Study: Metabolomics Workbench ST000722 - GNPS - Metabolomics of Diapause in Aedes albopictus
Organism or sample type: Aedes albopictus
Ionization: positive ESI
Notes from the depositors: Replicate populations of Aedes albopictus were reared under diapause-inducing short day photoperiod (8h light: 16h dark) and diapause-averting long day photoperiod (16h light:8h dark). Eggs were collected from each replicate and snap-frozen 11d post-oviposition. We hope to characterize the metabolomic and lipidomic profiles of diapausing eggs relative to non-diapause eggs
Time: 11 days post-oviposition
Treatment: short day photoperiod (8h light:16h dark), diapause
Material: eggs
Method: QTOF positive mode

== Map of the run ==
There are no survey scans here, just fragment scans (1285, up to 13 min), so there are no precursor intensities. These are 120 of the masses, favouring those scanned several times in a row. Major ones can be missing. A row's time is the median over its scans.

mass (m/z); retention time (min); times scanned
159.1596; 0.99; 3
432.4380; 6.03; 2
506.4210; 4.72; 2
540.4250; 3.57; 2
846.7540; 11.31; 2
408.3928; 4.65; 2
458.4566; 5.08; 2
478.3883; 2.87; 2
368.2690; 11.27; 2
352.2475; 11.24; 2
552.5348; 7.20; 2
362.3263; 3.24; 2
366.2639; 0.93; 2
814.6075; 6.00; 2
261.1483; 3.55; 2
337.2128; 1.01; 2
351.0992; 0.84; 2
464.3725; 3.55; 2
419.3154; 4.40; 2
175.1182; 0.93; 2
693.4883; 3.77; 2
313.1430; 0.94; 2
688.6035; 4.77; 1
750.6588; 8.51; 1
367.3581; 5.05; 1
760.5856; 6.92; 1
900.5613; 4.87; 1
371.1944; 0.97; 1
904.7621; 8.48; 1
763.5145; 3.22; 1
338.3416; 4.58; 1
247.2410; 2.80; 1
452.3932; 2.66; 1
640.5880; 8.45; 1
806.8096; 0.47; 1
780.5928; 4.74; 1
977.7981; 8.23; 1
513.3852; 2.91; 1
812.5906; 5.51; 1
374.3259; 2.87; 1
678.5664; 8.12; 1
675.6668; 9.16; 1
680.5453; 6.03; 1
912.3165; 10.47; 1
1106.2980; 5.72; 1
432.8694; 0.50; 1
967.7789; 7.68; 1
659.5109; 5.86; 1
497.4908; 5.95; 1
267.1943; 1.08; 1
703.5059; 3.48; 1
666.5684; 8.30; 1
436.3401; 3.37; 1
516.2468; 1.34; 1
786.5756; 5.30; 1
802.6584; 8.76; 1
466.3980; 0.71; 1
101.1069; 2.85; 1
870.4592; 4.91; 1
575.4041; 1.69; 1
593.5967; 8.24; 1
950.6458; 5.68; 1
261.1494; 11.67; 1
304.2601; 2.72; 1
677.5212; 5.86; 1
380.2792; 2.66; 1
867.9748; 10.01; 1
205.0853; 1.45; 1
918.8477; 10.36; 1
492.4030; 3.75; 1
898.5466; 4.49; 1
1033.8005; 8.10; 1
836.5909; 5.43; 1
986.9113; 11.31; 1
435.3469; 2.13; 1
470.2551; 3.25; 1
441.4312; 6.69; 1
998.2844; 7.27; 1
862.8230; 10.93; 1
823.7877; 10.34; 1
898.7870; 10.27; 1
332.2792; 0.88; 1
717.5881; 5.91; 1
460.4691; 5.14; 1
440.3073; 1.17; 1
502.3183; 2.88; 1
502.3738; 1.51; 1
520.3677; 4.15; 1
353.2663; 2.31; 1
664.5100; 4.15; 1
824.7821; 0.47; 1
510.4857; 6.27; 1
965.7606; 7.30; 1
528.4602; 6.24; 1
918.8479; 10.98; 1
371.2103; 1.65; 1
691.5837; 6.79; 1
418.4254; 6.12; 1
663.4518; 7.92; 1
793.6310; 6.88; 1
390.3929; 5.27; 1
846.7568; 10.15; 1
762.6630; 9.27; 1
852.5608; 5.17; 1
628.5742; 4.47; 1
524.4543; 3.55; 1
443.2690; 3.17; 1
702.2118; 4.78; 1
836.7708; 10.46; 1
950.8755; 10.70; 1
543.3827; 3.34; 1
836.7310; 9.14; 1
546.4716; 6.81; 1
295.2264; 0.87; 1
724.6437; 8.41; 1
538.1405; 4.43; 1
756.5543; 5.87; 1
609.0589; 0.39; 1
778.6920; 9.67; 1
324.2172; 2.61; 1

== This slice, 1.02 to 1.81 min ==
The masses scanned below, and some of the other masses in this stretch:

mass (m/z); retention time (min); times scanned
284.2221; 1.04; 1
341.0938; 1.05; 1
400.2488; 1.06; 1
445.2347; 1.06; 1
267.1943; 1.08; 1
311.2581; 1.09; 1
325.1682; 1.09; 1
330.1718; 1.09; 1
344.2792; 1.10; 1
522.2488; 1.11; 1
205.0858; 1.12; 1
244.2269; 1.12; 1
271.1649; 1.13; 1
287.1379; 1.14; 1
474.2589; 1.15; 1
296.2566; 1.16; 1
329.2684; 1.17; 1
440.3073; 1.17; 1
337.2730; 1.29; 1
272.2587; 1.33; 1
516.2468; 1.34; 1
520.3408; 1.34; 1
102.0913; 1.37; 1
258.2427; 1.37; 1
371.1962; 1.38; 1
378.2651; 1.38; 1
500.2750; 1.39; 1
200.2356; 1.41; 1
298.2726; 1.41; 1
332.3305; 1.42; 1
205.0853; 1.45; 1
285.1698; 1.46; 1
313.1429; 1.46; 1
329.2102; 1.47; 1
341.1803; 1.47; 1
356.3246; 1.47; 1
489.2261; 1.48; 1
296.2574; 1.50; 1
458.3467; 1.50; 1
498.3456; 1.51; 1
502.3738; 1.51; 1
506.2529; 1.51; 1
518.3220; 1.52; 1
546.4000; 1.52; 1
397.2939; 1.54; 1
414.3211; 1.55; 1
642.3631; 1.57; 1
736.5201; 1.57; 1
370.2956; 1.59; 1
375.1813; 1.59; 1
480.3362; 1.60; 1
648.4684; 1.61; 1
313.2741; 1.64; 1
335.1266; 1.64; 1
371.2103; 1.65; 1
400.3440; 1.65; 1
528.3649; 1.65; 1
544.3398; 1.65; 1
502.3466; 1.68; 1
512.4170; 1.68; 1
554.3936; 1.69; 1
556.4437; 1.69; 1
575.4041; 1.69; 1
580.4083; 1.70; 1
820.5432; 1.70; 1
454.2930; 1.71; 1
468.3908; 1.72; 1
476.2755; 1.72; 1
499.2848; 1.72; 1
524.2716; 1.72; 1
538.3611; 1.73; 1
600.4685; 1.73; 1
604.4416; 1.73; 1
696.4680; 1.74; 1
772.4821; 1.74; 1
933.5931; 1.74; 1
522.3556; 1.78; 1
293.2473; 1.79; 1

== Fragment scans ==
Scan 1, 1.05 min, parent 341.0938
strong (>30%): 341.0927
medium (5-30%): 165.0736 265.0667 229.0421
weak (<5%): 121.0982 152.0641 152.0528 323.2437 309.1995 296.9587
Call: No formula scored well. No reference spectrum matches.

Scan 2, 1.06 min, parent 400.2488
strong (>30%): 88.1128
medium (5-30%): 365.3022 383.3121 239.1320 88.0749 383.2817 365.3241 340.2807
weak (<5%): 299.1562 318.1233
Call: By mass alone: 88.1128 C5H14N+, 88.0749 C4H10NO+. No formula scored well. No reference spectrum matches.

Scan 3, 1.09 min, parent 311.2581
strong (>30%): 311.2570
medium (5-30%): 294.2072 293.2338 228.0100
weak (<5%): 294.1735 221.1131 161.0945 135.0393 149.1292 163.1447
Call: Best ion formula, uncertain: C19H35O3+. This scan alone may not settle the call.

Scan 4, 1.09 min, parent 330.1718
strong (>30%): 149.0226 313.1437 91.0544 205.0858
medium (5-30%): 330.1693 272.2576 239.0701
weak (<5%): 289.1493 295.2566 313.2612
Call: [M+NH4]+ of C19H20O4: Benzyl butyl phthalate, CCCCOC(=O)c1ccccc1C(=O)OCc1ccccc1, or an isomer much like it. Confidence 0.99. Likely class: Benzene and substituted derivatives.
Peak assignments: 330.1693 C19H24NO4+ (precursor) | 313.1437 C19H21O4+ | 205.0858 C12H13O3+ | 149.0226 C8H5O3+ | 91.0544 C7H7+

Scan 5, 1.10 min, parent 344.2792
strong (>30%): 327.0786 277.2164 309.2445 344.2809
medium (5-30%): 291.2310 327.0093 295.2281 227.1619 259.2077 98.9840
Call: No formula scored well. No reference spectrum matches.

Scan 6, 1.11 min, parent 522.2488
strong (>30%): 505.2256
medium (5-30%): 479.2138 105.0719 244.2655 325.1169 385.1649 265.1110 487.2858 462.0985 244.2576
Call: Formula candidates: C27H40NO7S+, score 0.19. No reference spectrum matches.

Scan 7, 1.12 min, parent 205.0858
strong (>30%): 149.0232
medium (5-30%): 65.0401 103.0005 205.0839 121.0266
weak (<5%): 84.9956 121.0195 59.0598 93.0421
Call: Ion formula C12H13O3+; adduct and structure open. This scan alone may not settle the call. Confidence 0.96.
Peak assignments: 205.0839 C12H13O3+ (precursor) | 149.0232 C8H5O3+

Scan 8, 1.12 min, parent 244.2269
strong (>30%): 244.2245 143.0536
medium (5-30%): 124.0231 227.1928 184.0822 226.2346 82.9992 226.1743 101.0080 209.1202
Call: No formula scored well. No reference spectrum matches.

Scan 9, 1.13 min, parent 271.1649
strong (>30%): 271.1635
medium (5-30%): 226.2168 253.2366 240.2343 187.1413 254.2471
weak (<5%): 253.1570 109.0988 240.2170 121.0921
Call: No formula scored well. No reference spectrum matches.

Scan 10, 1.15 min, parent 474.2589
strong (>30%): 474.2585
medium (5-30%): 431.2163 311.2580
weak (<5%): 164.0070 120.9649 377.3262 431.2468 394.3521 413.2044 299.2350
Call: A weak lead: LPE 16:1, C21H42NO7P, [M+Na]+. Confidence 0.52.
Peak assignments: 474.2585 C21H42NNaO7P+ (precursor) | 431.2163 C19H37NaO7P+ | 413.2044 C19H35NaO6P+ | 311.2580 C19H35O3+

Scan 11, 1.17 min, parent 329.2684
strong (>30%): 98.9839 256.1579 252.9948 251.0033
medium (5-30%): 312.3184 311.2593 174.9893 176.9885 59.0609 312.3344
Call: Best ion formula, uncertain: C19H37O4+. This scan alone may not settle the call.

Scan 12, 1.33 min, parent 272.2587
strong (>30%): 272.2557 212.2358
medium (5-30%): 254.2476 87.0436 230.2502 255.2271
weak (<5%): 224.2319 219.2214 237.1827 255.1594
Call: Precursor loses H2O to 254.2476. Formula candidates: C16H34NO2+, score 0.95. If right, neutral C16H33NO2, [M+H]+. Assuming C16H34NO2+: assigned product ions: 254.2476 C16H32NO+, 212.2358 C14H30N+, 87.0436 C4H7O2+. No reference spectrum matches.

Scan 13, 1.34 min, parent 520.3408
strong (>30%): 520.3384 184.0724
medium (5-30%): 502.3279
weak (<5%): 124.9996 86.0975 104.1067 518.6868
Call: Ion C26H51NO7P+, likely [M+H]+ of C26H50NO7P; structure open. Confidence 0.96. Likely class: Glycerophospholipids.
Peak assignments: 520.3384 C26H51NO7P+ (precursor) | 502.3279 C26H49NO6P+ | 184.0724 C5H15NO4P+

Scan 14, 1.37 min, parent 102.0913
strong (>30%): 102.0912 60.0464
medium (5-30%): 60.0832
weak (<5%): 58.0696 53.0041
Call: Best ion formula, uncertain: C5H12NO+.

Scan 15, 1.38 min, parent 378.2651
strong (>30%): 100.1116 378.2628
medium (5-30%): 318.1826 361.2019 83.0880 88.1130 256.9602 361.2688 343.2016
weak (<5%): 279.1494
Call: By mass alone: 100.1116 C6H14N+. Formula candidates: C22H36NO4+, score 0.18. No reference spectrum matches.

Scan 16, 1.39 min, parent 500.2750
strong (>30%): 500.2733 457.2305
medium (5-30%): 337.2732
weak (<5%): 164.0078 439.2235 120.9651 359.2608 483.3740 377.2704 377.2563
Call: [M+Na]+ of LPE 18:2, C23H44NO7P. Confidence 0.96.
Peak assignments: 500.2733 C23H44NNaO7P+ (precursor) | 457.2305 C21H39NaO7P+ | 439.2235 C21H37NaO6P+ | 337.2732 C21H37O3+ | 164.0078 C2H8NNaO4P+

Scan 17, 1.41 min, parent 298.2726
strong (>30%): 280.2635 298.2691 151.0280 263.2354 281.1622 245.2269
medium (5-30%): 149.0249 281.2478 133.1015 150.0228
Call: Best ion formula, uncertain: C18H36NO2+. Confidence 0.84.
Peak assignments: 281.2478 C18H33O2+ | 280.2635 C18H34NO+ | 263.2354 C18H31O+ | 245.2269 C18H29+ | 133.1015 C10H13+

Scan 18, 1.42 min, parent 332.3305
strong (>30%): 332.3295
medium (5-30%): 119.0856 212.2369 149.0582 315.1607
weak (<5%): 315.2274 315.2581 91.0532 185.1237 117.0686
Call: Best ion formula, uncertain: C23H42N+. Confidence 0.88.
Peak assignments: 332.3295 C23H42N+ (precursor) | 212.2369 C14H30N+ | 119.0856 C9H11+ | 91.0532 C7H7+

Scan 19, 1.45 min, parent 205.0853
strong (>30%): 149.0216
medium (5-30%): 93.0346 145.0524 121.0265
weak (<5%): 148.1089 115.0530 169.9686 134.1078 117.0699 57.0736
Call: Ion formula C12H13O3+; adduct and structure open. This scan alone may not settle the call. Much of the strong signal is not assigned to this ion.

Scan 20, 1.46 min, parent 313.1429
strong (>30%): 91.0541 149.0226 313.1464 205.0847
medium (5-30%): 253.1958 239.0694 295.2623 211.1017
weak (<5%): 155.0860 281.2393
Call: Likely Benzyl butyl phthalate, CCCCOC(=O)c1ccccc1C(=O)OCc1ccccc1 or a close isomer (C19H20O4, [M+H]+). Confidence 0.80. Likely class: Benzene and substituted derivatives.
Peak assignments: 313.1464 C19H21O4+ (precursor) | 239.0694 C15H11O3+ | 205.0847 C12H13O3+ | 155.0860 C12H11+ | 149.0226 C8H5O3+ | 91.0541 C7H7+
Possible structures for C19H20O4 [M+H]+ (probability): 44% Benzyl butyl phthalate, CCCCOC(=O)c1ccccc1C(=O)OCc1ccccc1 | 56% not listed

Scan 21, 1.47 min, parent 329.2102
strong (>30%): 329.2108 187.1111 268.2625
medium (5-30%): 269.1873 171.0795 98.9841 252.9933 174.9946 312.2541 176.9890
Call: Best ion formula, uncertain: C21H29O3+. This scan alone may not settle the call.

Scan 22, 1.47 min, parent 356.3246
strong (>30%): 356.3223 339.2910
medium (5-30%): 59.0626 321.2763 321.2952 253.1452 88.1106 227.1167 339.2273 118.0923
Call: No formula scored well. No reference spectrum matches.

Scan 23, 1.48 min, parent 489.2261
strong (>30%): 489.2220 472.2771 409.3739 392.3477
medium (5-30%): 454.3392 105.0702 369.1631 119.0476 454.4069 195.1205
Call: By mass alone: 105.0702 C8H9+. No formula scored well. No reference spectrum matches.

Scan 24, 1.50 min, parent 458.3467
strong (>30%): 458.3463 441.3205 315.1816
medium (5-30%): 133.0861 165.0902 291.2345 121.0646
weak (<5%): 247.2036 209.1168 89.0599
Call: Ion C25H48NO6+, likely [M+NH4]+ of C25H44O6; structure open. Confidence 0.99.
Peak assignments: 458.3463 C25H48NO6+ (precursor) | 441.3205 C25H45O6+ | 315.1816 C16H27O6+ | 209.1168 C12H17O3+ | 165.0902 C10H13O2+ | 121.0646 C8H9O+
Possible structures for C25H44O6 [M+NH4]+ (probability): 50% CCCCCCC(C)(C)c1ccc(OCCOCCOCCOCCOCCO)cc1 | 6% CCCCCCCCCc1ccc(OCCOCCOCCOCCOCCO)cc1 | 4% CCC(C)CCC(CC)c1ccc(OCCOCCOCCOCCOCCO)cc1 | 4% CCCCCC(C)(CC)c1ccc(OCCOCCOCCOCCOCCO)cc1 | 36% not listed

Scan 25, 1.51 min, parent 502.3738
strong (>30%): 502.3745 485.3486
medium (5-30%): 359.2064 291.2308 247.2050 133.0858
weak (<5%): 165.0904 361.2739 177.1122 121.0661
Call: Ion C27H52NO7+, likely [M+NH4]+ of C27H48O7; structure open. Confidence 0.90. Likely class: Benzene and substituted derivatives.
Peak assignments: 502.3745 C27H52NO7+ (precursor) | 485.3486 C27H49O7+ | 359.2064 C18H31O7+ | 247.2050 C17H27O+ | 165.0904 C10H13O2+
Possible structures for C27H48O7 [M+NH4]+ (probability): 13% CCCCCCC(C)(C)c1ccc(OCCOCCOCCOCCOCCOCCO)cc1 | 12% CCCCCCCCCc1ccc(OCCOCCOCCOCCOCCOCCO)cc1 | 75% not listed

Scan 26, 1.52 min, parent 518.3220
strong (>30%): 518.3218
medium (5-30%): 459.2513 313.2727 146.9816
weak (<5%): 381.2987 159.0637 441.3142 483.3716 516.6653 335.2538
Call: Ion formula C24H50NNaO7P+; adduct and structure open. This scan alone may not settle the call.

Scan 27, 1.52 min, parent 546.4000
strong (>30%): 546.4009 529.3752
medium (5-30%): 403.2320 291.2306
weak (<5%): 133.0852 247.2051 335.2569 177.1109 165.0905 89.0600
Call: Ion C29H56NO8+, likely [M+NH4]+ of C29H52O8; structure open. Confidence 0.99. Likely class: Benzene and substituted derivatives.
Peak assignments: 546.4009 C29H56NO8+ (precursor) | 529.3752 C29H53O8+ | 403.2320 C20H35O8+ | 291.2306 C19H31O2+ | 247.2051 C17H27O+ | 165.0905 C10H13O2+
Possible structures for C29H52O8 [M+NH4]+ (probability): 29% CCCCCCC(C)(C)c1ccc(OCCOCCOCCOCCOCCOCCOCCO)cc1 | 15% CCCCCCCCCc1ccc(OCCOCCOCCOCCOCCOCCOCCO)cc1 | 5% CCC(C)CCC(CC)c1ccc(OCCOCCOCCOCCOCCOCCOCCO)cc1 | 4% CC(C)CCCCCCc1ccc(OCCOCCOCCOCCOCCOCCOCCO)cc1 | 47% not listed

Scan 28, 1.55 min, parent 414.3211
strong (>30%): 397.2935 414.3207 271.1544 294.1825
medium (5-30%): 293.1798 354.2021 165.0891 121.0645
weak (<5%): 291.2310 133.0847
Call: Ion C23H44NO5+, likely [M+NH4]+ of C23H40O5; structure open. Confidence 0.98.
Peak assignments: 414.3207 C23H44NO5+ (precursor) | 397.2935 C23H41O5+ | 271.1544 C14H23O5+ | 121.0645 C8H9O+
Possible structures for C23H40O5 [M+NH4]+ (probability): 8% CCCCCCC(C)(C)c1ccc(OCCOCCOCCOCCO)cc1 | 6% nonoxynol 4, CCCCCCCCCc1ccc(OCCOCCOCCOCCO)cc1 | 86% not listed

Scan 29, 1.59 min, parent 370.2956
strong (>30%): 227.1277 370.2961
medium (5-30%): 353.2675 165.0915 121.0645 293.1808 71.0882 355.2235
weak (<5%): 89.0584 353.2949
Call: Ion C21H40NO4+, likely [M+NH4]+ of C21H36O4; structure open. This scan alone may not settle the call. Confidence 0.86.
Peak assignments: 370.2961 C21H40NO4+ (precursor) | 353.2675 C21H37O4+ | 227.1277 C12H19O4+ | 165.0915 C10H13O2+ | 121.0645 C8H9O+
Possible structures for C21H36O4 [M+NH4]+ (probability): 31% CCCCCCC(C)(C)c1ccc(OCCOCCOCCO)cc1 | 69% not listed

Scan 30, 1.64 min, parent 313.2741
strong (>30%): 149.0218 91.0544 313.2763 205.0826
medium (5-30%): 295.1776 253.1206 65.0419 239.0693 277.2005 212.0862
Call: Best ion formula, uncertain: C19H37O3+. Possibly formed in the source.

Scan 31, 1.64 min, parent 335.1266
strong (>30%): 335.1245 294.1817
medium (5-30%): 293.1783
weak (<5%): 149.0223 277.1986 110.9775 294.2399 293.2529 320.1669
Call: Best ion formula, uncertain: C19H20NaO4+. Another ion of the same compound would help confirm this.

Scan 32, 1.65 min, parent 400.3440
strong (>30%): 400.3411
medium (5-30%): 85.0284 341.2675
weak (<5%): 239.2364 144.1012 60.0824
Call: Ion formula C23H46NO4+; adduct and structure open. Confidence 1.00. Likely class: Fatty Acyls.
Peak assignments: 400.3411 C23H46NO4+ (precursor) | 341.2675 C20H37O4+ | 239.2364 C16H31O+ | 144.1012 C7H14NO2+ | 85.0284 C4H5O2+

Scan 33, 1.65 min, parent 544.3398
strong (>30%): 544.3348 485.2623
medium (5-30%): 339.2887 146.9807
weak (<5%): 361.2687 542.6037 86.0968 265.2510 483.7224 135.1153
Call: Ion formula C26H52NNaO7P+; adduct and structure open. Confidence 1.00.
Peak assignments: 544.3348 C26H52NNaO7P+ (precursor) | 485.2623 C23H43NaO7P+ | 361.2687 C21H38NaO3+ | 339.2887 C21H39O3+ | 146.9807 C2H5NaO4P+

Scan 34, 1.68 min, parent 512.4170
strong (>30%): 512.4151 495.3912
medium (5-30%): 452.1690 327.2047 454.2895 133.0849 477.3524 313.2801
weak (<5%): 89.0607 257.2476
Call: Ion C26H58NO8+, likely [M+NH4]+ of C26H54O8; structure open.

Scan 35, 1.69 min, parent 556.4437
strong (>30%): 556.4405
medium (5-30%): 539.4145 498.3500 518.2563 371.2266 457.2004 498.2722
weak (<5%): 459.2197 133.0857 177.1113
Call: Tentatively Octaethylene glycol monododecyl ether, CCCCCCCCCCCCOCCOCCOCCOCCOCCOCCOCCOCCO or a related isomer (C28H58O9, [M+NH4]+).

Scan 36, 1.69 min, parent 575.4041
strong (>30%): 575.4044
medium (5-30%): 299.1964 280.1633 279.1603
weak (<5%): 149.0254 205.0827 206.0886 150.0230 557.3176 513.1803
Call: Formula candidates: C33H55N2O6+, score 0.12. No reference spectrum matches.

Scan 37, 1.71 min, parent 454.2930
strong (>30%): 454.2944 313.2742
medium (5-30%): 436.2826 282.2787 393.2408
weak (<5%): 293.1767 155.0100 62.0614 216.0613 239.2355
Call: LPE 16:0, C21H44NO7P, [M+H]+; lysophosphatidylethanolamine by its class-specific fragments.
Peak assignments: 454.2944 C21H45NO7P+ (precursor) | 436.2826 C21H43NO6P+ | 393.2408 C19H38O6P+ | 313.2742 C19H37O3+ | 282.2787 C18H36NO+

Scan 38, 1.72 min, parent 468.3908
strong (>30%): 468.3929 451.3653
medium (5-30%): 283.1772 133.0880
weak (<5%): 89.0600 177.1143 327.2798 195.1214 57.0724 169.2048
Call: Precursor loses NH3 to 451.3653. By mass alone: 89.0600 C4H9O2+. Formula candidates: C28H51N3NaO+, score 0.09. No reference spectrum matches.

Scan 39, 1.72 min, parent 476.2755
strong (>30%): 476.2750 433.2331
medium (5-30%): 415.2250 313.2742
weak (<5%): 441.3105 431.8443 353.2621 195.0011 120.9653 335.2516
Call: Appears at about the same time as scan 37, and together they fit one molecule, C21H44NO7P, as [M+H]+ there and [M+Na]+ here. LPE 16:0, C21H44NO7P, [M+Na]+ (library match). Compound class: lysophosphatidylethanolamine.
Peak assignments: 476.2750 C21H44NNaO7P+ (precursor) | 433.2331 C19H39NaO7P+ | 313.2742 C19H37O3+

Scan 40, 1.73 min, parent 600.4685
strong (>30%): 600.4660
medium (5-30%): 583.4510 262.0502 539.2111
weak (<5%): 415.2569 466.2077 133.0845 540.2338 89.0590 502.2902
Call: Best ion formula, uncertain: C30H66NO10+.

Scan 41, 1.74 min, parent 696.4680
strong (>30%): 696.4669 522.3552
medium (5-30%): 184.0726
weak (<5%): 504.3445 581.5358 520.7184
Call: Formula candidates: C38H66NO10+, score 0.24. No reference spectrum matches.

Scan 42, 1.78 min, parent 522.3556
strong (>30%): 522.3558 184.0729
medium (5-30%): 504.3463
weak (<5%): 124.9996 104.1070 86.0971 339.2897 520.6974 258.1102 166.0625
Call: Fragments are those of a lysophosphatidylcholine. Mass fits LPC 18:1, C26H52NO7P, as [M+H]+.
Peak assignments: 522.3558 C26H53NO7P+ (precursor) | 504.3463 C26H51NO6P+ | 184.0729 C5H15NO4P+ | 124.9996 C2H6O4P+ | 104.1070 C5H14NO+

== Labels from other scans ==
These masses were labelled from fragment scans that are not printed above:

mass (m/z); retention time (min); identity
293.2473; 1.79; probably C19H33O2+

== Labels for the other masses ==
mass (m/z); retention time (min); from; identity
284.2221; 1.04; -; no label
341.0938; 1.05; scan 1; no label
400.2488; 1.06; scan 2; no label
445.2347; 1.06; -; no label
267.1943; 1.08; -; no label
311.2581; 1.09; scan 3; tentatively C19H35O3+
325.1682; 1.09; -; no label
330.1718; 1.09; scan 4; Benzyl butyl phthalate or an isomer, C19H20O4 [M+NH4]+, usually a lab contaminant
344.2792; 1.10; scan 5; no label
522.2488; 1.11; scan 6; no label
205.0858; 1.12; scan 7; probably C12H13O3+
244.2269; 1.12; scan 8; no label
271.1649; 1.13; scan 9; no label
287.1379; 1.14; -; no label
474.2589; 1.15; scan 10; tentatively LPE 16:1, C21H42NO7P [M+Na]+
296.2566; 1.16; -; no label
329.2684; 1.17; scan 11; tentatively C19H37O4+
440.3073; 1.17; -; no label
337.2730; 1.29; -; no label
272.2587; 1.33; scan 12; no label
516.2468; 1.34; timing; probably [M+K]+ of the molecule that gives 500.2750 (LPE 18:2)
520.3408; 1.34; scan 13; probably C26H50NO7P [M+H]+
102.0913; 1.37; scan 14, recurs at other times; tentatively C5H12NO+ (perhaps background, or a peak's tail)
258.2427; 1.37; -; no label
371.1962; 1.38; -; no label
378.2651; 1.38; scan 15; no label
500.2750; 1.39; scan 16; LPE 18:2, C23H44NO7P [M+Na]+
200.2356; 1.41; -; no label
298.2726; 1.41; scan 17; tentatively C18H36NO2+
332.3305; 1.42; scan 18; tentatively C23H42N+
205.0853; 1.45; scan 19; probably C12H13O3+ (the spectrum may be mixed)
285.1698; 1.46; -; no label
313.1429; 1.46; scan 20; likely Benzyl butyl phthalate or an isomer, C19H20O4 [M+H]+, usually a lab contaminant
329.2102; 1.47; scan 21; tentatively C21H29O3+
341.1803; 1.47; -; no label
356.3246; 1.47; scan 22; no label
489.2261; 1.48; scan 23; no label
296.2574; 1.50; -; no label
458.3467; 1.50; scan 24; probably C25H44O6 [M+NH4]+, in a PEG-type series, so probably a contaminant
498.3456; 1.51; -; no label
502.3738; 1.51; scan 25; probably C27H48O7 [M+NH4]+, in a PEG-type series, so probably a contaminant
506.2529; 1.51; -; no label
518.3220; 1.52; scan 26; probably C24H50NNaO7P+
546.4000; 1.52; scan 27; probably C29H52O8 [M+NH4]+, in a PEG-type series, so probably a contaminant
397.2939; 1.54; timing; probably [M+H]+ of the molecule that gives 414.3211 (C23H40O5), in a PEG-type series, so probably a contaminant
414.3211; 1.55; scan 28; probably C23H40O5 [M+NH4]+, in a PEG-type series, so probably a contaminant
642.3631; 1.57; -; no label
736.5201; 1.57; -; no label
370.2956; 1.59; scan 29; probably C21H36O4 [M+NH4]+, in a PEG-type series, so probably a contaminant
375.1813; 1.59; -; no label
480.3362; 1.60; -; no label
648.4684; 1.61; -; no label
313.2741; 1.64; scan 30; tentatively C19H37O3+
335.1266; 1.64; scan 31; tentatively C19H20NaO4+
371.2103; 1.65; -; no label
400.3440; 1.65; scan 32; C23H46NO4+
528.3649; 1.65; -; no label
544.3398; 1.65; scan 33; C26H52NNaO7P+
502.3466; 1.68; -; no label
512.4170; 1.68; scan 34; probably C26H54O8 [M+NH4]+, in a PEG-type series, so probably a contaminant
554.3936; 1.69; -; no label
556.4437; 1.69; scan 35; tentatively Octaethylene glycol monododecyl ether or an isomer, C28H58O9 [M+NH4]+, usually a lab contaminant
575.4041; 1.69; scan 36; no label
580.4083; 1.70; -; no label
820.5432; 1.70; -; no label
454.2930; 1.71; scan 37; LPE 16:0, C21H44NO7P [M+H]+
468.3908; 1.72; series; probably an ethoxylated polymer, one of a series with steps of C2H4O
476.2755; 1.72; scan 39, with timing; probably [M+Na]+ of the molecule that gives 454.2930 (LPE 16:0)
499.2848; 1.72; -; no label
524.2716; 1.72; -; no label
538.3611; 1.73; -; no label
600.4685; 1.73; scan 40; tentatively C30H66NO10+, in a PEG-type series, so probably a contaminant
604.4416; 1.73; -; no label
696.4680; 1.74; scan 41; no label
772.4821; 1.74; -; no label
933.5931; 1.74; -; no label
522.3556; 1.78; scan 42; LPC 18:1, C26H52NO7P [M+H]+

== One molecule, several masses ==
- At 1.39 min, 2 masses probably come from one molecule, LPE 18:2 (C23H44NO7P): 500.2750 [M+Na]+ and 516.2468 [M+K]+.
- At 1.55 min, 2 masses probably come from one molecule, C23H40O5, in a PEG-type series, so probably a contaminant: 414.3211 [M+NH4]+ and 397.2939 [M+H]+.
- At 1.71 min, 2 masses probably come from one molecule, LPE 16:0 (C21H44NO7P): 454.2930 [M+H]+ and 476.2755 [M+Na]+.